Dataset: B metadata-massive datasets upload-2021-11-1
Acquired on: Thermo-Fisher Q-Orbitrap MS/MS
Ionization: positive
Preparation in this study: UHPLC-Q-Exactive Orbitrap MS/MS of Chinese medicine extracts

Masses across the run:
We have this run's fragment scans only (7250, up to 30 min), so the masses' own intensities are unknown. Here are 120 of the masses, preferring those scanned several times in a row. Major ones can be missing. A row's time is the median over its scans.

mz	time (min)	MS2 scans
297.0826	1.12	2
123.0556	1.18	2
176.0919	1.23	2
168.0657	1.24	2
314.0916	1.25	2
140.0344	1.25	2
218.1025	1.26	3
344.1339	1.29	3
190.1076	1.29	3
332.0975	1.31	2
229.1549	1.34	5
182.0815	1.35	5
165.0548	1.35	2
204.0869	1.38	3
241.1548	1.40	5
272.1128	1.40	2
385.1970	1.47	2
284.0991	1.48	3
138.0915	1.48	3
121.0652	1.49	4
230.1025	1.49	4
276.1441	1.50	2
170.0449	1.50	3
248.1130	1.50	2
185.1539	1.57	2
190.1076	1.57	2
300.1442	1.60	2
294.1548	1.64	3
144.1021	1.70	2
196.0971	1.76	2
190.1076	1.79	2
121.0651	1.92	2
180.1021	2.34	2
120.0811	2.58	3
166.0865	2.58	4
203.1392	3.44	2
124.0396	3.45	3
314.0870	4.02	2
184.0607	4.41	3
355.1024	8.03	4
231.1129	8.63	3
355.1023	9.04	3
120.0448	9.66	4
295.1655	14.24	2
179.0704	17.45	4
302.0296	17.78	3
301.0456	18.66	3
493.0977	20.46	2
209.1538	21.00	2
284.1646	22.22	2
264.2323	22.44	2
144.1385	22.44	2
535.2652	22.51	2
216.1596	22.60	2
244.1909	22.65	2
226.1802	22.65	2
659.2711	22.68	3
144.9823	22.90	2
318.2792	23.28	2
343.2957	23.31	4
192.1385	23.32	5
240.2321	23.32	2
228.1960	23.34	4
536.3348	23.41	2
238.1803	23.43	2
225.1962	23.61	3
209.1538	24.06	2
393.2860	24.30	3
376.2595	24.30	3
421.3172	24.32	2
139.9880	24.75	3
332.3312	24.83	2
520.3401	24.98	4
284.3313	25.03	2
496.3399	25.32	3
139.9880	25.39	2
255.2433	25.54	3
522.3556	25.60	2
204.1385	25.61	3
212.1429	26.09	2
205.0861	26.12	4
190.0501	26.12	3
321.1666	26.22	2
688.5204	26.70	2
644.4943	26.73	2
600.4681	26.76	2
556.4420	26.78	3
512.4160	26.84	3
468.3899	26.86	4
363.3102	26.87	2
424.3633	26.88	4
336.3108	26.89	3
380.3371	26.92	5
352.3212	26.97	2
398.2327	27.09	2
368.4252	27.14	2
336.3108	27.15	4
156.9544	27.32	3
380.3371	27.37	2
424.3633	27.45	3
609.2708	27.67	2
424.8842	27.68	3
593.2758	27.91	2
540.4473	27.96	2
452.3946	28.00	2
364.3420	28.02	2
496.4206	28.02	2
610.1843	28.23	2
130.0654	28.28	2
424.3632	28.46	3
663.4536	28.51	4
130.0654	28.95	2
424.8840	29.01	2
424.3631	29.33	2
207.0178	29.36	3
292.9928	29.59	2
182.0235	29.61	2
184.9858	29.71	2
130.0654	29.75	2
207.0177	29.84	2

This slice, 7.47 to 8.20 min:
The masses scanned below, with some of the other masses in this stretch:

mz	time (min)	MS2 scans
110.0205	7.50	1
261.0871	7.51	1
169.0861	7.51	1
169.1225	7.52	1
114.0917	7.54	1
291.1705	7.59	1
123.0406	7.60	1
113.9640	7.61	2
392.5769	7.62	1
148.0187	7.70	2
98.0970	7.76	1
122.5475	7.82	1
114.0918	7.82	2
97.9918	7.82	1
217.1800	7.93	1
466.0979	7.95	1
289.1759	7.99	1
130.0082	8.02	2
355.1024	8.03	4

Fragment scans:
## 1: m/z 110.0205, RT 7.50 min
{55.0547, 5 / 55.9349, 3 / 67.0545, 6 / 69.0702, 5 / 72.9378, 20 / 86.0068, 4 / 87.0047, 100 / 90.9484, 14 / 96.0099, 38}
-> No confident match or formula.

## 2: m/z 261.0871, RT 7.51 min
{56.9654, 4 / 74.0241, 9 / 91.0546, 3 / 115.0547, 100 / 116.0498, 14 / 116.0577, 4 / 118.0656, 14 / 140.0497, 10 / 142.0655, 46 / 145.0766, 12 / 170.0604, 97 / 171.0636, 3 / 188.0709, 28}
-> C13H13N2O4+; most likely C13H12N2O4 as [M+H]+. No structure assigned.
Ranked candidates for C13H12N2O4 [M+H]+: O=C(O)C1Cc2c([nH]c3ccccc23)C(C(=O)O)N1: 34%; not listed: 66%

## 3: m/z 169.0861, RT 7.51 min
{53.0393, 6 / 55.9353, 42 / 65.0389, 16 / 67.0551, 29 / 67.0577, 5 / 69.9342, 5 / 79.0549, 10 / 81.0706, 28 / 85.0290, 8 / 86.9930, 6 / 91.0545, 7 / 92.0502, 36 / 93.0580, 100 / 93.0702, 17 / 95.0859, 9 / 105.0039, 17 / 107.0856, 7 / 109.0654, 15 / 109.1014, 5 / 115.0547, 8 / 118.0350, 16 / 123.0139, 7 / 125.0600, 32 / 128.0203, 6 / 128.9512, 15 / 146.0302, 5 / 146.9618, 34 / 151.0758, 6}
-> Mass differences fit C2H4O2 to 109.0654. Assigned ions: 125.0600 C7H9O2+, 93.0702 C7H9+, 81.0706 C6H9+, 67.0551 C5H7+. Tentative composition C9H13O3+. Much of the strong signal is not assigned to this ion.

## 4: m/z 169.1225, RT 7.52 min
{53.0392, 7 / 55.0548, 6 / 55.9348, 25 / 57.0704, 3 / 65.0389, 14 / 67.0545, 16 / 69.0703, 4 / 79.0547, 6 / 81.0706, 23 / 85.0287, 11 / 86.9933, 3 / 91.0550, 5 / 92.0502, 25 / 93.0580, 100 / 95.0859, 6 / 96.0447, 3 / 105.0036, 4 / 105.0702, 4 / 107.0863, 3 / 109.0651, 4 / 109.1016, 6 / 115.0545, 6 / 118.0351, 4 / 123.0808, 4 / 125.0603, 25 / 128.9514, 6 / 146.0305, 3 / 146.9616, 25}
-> Fragment formulas: 125.0603 C7H9O2+, 81.0706 C6H9+. C10H17O2+; most likely C10H16O2 as [M+H]+. No structure assigned. Much of the strong signal is not assigned to this ion.

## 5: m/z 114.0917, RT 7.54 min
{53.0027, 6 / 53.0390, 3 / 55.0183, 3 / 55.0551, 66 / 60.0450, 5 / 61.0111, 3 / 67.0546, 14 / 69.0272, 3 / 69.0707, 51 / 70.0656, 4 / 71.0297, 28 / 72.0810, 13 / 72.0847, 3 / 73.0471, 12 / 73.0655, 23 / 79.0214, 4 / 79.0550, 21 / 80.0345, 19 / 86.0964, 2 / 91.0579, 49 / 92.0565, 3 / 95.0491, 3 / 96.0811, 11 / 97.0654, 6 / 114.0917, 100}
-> Assigned ions: 79.0550 C6H7+, 73.0655 C4H9O+, 69.0707 C5H9+, 55.0551 C4H7+. The ion is C6H12NO+.

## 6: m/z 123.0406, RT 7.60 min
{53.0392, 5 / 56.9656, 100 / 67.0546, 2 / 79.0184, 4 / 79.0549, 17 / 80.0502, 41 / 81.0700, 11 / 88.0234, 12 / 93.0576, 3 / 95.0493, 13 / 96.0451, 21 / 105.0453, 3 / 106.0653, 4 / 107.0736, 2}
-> Small ions: 53.0392 C4H5+.

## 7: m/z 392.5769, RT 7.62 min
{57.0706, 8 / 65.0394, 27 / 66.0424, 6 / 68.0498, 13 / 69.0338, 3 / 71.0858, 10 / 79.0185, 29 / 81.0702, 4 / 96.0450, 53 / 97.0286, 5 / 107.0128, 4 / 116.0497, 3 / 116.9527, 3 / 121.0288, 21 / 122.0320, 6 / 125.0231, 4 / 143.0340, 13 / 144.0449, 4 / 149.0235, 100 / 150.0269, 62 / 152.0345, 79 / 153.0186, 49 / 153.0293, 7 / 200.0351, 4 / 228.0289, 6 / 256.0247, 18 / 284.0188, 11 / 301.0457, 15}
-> Small ions: 149.0235 C8H5O3+, 143.0340 C6H7O4+, 96.0450 C5H6NO+, 79.0185 C5H3O+, 68.0498 C4H6N+. Commonly read as 149.0235 (phthalate), though other structures fit.

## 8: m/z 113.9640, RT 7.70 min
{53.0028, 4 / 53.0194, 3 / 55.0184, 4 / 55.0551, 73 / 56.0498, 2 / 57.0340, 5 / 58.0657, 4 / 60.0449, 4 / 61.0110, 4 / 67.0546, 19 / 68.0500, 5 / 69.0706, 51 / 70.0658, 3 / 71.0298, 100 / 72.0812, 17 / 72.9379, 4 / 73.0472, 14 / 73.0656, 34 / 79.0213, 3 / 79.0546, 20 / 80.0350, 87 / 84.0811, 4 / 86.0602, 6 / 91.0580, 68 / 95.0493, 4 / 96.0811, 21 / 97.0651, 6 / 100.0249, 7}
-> Unknown.

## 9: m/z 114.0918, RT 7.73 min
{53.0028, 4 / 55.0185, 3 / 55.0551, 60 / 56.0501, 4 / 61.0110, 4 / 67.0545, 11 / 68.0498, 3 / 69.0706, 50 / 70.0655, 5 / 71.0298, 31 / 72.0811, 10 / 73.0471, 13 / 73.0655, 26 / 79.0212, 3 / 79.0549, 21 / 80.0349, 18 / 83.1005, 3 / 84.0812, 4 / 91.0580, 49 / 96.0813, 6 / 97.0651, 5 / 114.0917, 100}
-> Assigned product ions: 79.0549 C6H7+, 73.0655 C4H9O+, 69.0706 C5H9+, 55.0551 C4H7+. The ion is C6H12NO+.

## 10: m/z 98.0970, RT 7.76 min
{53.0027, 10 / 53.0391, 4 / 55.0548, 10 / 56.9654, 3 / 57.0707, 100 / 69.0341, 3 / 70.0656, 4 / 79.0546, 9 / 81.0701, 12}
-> Fragments: 81.0701 C6H9+, 57.0707 C4H9+, 55.0548 C4H7+. The ion is C6H12N+.

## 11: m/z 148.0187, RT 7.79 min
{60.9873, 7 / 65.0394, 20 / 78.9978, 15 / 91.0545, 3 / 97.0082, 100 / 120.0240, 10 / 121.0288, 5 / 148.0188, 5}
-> Tentative composition C11H2N+. May be an in-source fragment.

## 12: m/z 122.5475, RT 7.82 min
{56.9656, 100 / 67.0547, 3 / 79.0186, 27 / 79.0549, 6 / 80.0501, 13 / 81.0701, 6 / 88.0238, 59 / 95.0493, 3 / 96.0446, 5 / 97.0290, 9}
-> Unknown.

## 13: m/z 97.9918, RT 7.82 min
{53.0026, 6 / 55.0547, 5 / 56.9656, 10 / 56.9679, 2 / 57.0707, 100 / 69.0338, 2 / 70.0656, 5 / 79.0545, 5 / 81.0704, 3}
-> Unknown.

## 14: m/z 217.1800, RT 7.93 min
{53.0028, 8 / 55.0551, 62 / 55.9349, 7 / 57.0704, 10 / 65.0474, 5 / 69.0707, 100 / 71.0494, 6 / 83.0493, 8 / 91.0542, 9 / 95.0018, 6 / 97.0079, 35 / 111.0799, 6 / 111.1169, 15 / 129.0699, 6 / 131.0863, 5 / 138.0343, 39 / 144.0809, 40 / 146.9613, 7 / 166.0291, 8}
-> Assigned product ions: 69.0707 C5H9+, 55.0551 C4H7+. C12H25O3+; most likely C12H24O3 as [M+H]+. No structure assigned.
Ranked candidates for C12H24O3 [M+H]+: CC(C)C(=O)OCC(C)(C)C(O)C(C)C: 7%; (1-hydroxy-2,2,4-trimethylpentan-3-yl) 2-methylpropanoate, CC(C)C(=O)OC(C(C)C)C(C)(C)CO: 4%; not listed: 89%

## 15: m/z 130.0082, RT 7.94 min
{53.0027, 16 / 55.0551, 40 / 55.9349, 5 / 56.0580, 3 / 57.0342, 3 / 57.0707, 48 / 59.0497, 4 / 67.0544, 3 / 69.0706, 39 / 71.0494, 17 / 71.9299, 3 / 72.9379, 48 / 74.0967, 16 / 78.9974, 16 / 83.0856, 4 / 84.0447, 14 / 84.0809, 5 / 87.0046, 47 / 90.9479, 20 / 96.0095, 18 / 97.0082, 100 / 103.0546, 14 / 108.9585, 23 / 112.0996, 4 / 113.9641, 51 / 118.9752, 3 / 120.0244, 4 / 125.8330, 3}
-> No confident match or formula.

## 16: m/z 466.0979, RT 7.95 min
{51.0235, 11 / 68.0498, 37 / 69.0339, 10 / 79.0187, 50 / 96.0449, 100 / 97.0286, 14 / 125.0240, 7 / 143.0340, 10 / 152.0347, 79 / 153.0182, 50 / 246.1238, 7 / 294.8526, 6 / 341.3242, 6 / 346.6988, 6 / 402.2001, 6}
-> Assigned product ions: 153.0182 C7H5O4+, 152.0347 C7H6NO3+, 96.0449 C5H6NO+. The ion is C20H20NO12+.

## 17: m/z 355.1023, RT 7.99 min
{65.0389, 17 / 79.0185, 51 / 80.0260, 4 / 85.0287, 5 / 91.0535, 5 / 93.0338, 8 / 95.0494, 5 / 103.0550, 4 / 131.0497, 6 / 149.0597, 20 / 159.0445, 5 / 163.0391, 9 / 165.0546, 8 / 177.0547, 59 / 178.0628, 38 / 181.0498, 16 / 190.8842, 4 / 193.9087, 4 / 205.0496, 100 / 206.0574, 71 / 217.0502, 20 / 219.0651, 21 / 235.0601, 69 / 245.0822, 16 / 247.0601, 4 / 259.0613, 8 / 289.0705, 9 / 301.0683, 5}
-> Fragments: 235.0601 C12H11O5+, 205.0496 C11H9O4+, 177.0547 C10H9O3+, 79.0185 C5H3O+. Level 3: C16H18O9 | [M+H]+ | Isobiflorin or isomer | Cc1cc(=O)c2c(O)cc(O)c(C3OC(CO)C(O)C(O)C3O)c2o1

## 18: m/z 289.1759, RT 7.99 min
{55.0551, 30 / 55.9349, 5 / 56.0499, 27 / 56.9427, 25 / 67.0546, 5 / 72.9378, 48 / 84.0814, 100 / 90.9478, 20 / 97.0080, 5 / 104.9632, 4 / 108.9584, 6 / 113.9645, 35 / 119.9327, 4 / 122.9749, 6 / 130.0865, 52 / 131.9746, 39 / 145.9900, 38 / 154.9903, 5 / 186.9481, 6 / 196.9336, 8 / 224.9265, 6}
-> Assigned ions: 130.0865 C6H12NO2+, 84.0814 C5H10N+. C13H25N2O5+; most likely C13H24N2O5 as [M+H]+. No structure assigned.
Ranked candidates for C13H24N2O5 [M+H]+: 7-[[(1S)-5-amino-1-carboxypentyl]amino]-7-oxoheptanoic acid, NCCCCC(NC(=O)CCCCCC(=O)O)C(=O)O (in silico): 11%; not listed: 89%

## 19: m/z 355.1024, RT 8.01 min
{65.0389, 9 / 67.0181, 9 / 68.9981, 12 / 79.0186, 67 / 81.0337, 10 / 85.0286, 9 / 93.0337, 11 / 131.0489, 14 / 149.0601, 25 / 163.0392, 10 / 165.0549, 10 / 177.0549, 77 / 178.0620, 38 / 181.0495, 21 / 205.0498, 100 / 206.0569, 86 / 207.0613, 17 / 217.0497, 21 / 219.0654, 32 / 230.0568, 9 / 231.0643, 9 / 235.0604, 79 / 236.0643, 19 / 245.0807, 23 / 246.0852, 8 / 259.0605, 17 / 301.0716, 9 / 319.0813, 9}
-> Assigned product ions: 235.0604 C12H11O5+, 205.0498 C11H9O4+, 177.0549 C10H9O3+. Likely Isobiflorin, Cc1cc(=O)c2c(O)cc(O)c(C3OC(CO)C(O)C(O)C3O)c2o1 or a close isomer (C16H18O9, [M+H]+).
Ranked candidates for C16H18O9 [M+H]+: Isobiflorin, Cc1cc(=O)c2c(O)cc(O)c(C3OC(CO)C(O)C(O)C3O)c2o1: 21%; not listed: 79%

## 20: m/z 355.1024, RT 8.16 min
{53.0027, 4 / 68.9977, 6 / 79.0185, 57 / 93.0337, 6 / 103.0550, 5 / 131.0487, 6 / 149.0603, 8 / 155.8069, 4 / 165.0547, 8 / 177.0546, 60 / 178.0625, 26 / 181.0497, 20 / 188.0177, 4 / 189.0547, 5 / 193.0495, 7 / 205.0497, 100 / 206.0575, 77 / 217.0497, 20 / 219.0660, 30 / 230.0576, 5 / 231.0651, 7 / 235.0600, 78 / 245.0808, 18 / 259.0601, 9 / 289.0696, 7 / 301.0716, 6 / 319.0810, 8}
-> Assigned product ions: 235.0600 C12H11O5+, 205.0497 C11H9O4+, 177.0546 C10H9O3+, 79.0185 C5H3O+. Formula C16H18O9, ion [M+H]+. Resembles Isobiflorin (Cc1cc(=O)c2c(O)cc(O)c(C3OC(CO)C(O)C(O)C3O)c2o1) but not peak for peak; possibly an isomer.

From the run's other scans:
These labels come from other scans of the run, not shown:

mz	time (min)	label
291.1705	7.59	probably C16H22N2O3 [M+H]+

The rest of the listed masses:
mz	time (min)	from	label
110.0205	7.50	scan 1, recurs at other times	no label (perhaps background, or a peak's tail)
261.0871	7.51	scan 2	probably C13H12N2O4 [M+H]+
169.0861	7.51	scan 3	tentatively C9H13O3+ (the spectrum may be mixed)
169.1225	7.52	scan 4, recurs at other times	probably C10H16O2 [M+H]+ (the spectrum may be mixed) (perhaps background, or a peak's tail)
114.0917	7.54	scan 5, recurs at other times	C6H12NO+ (perhaps background, or a peak's tail)
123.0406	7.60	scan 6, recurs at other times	no label (perhaps background, or a peak's tail)
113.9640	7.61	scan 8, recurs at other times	no label (perhaps background, or a peak's tail)
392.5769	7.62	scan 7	no label
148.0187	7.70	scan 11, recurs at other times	tentatively C11H2N+ (perhaps background, or a peak's tail)
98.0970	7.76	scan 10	C6H12N+
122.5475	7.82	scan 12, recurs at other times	no label (perhaps background, or a peak's tail)
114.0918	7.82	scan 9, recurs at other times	C6H12NO+ (perhaps background, or a peak's tail)
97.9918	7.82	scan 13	no label
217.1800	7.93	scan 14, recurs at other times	probably C12H24O3 [M+H]+ (perhaps background, or a peak's tail)
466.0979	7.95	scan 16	C20H20NO12+
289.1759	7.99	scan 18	probably C13H24N2O5 [M+H]+
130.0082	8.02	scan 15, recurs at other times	no label (perhaps background, or a peak's tail)
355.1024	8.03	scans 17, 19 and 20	likely Isobiflorin or an isomer, C16H18O9 [M+H]+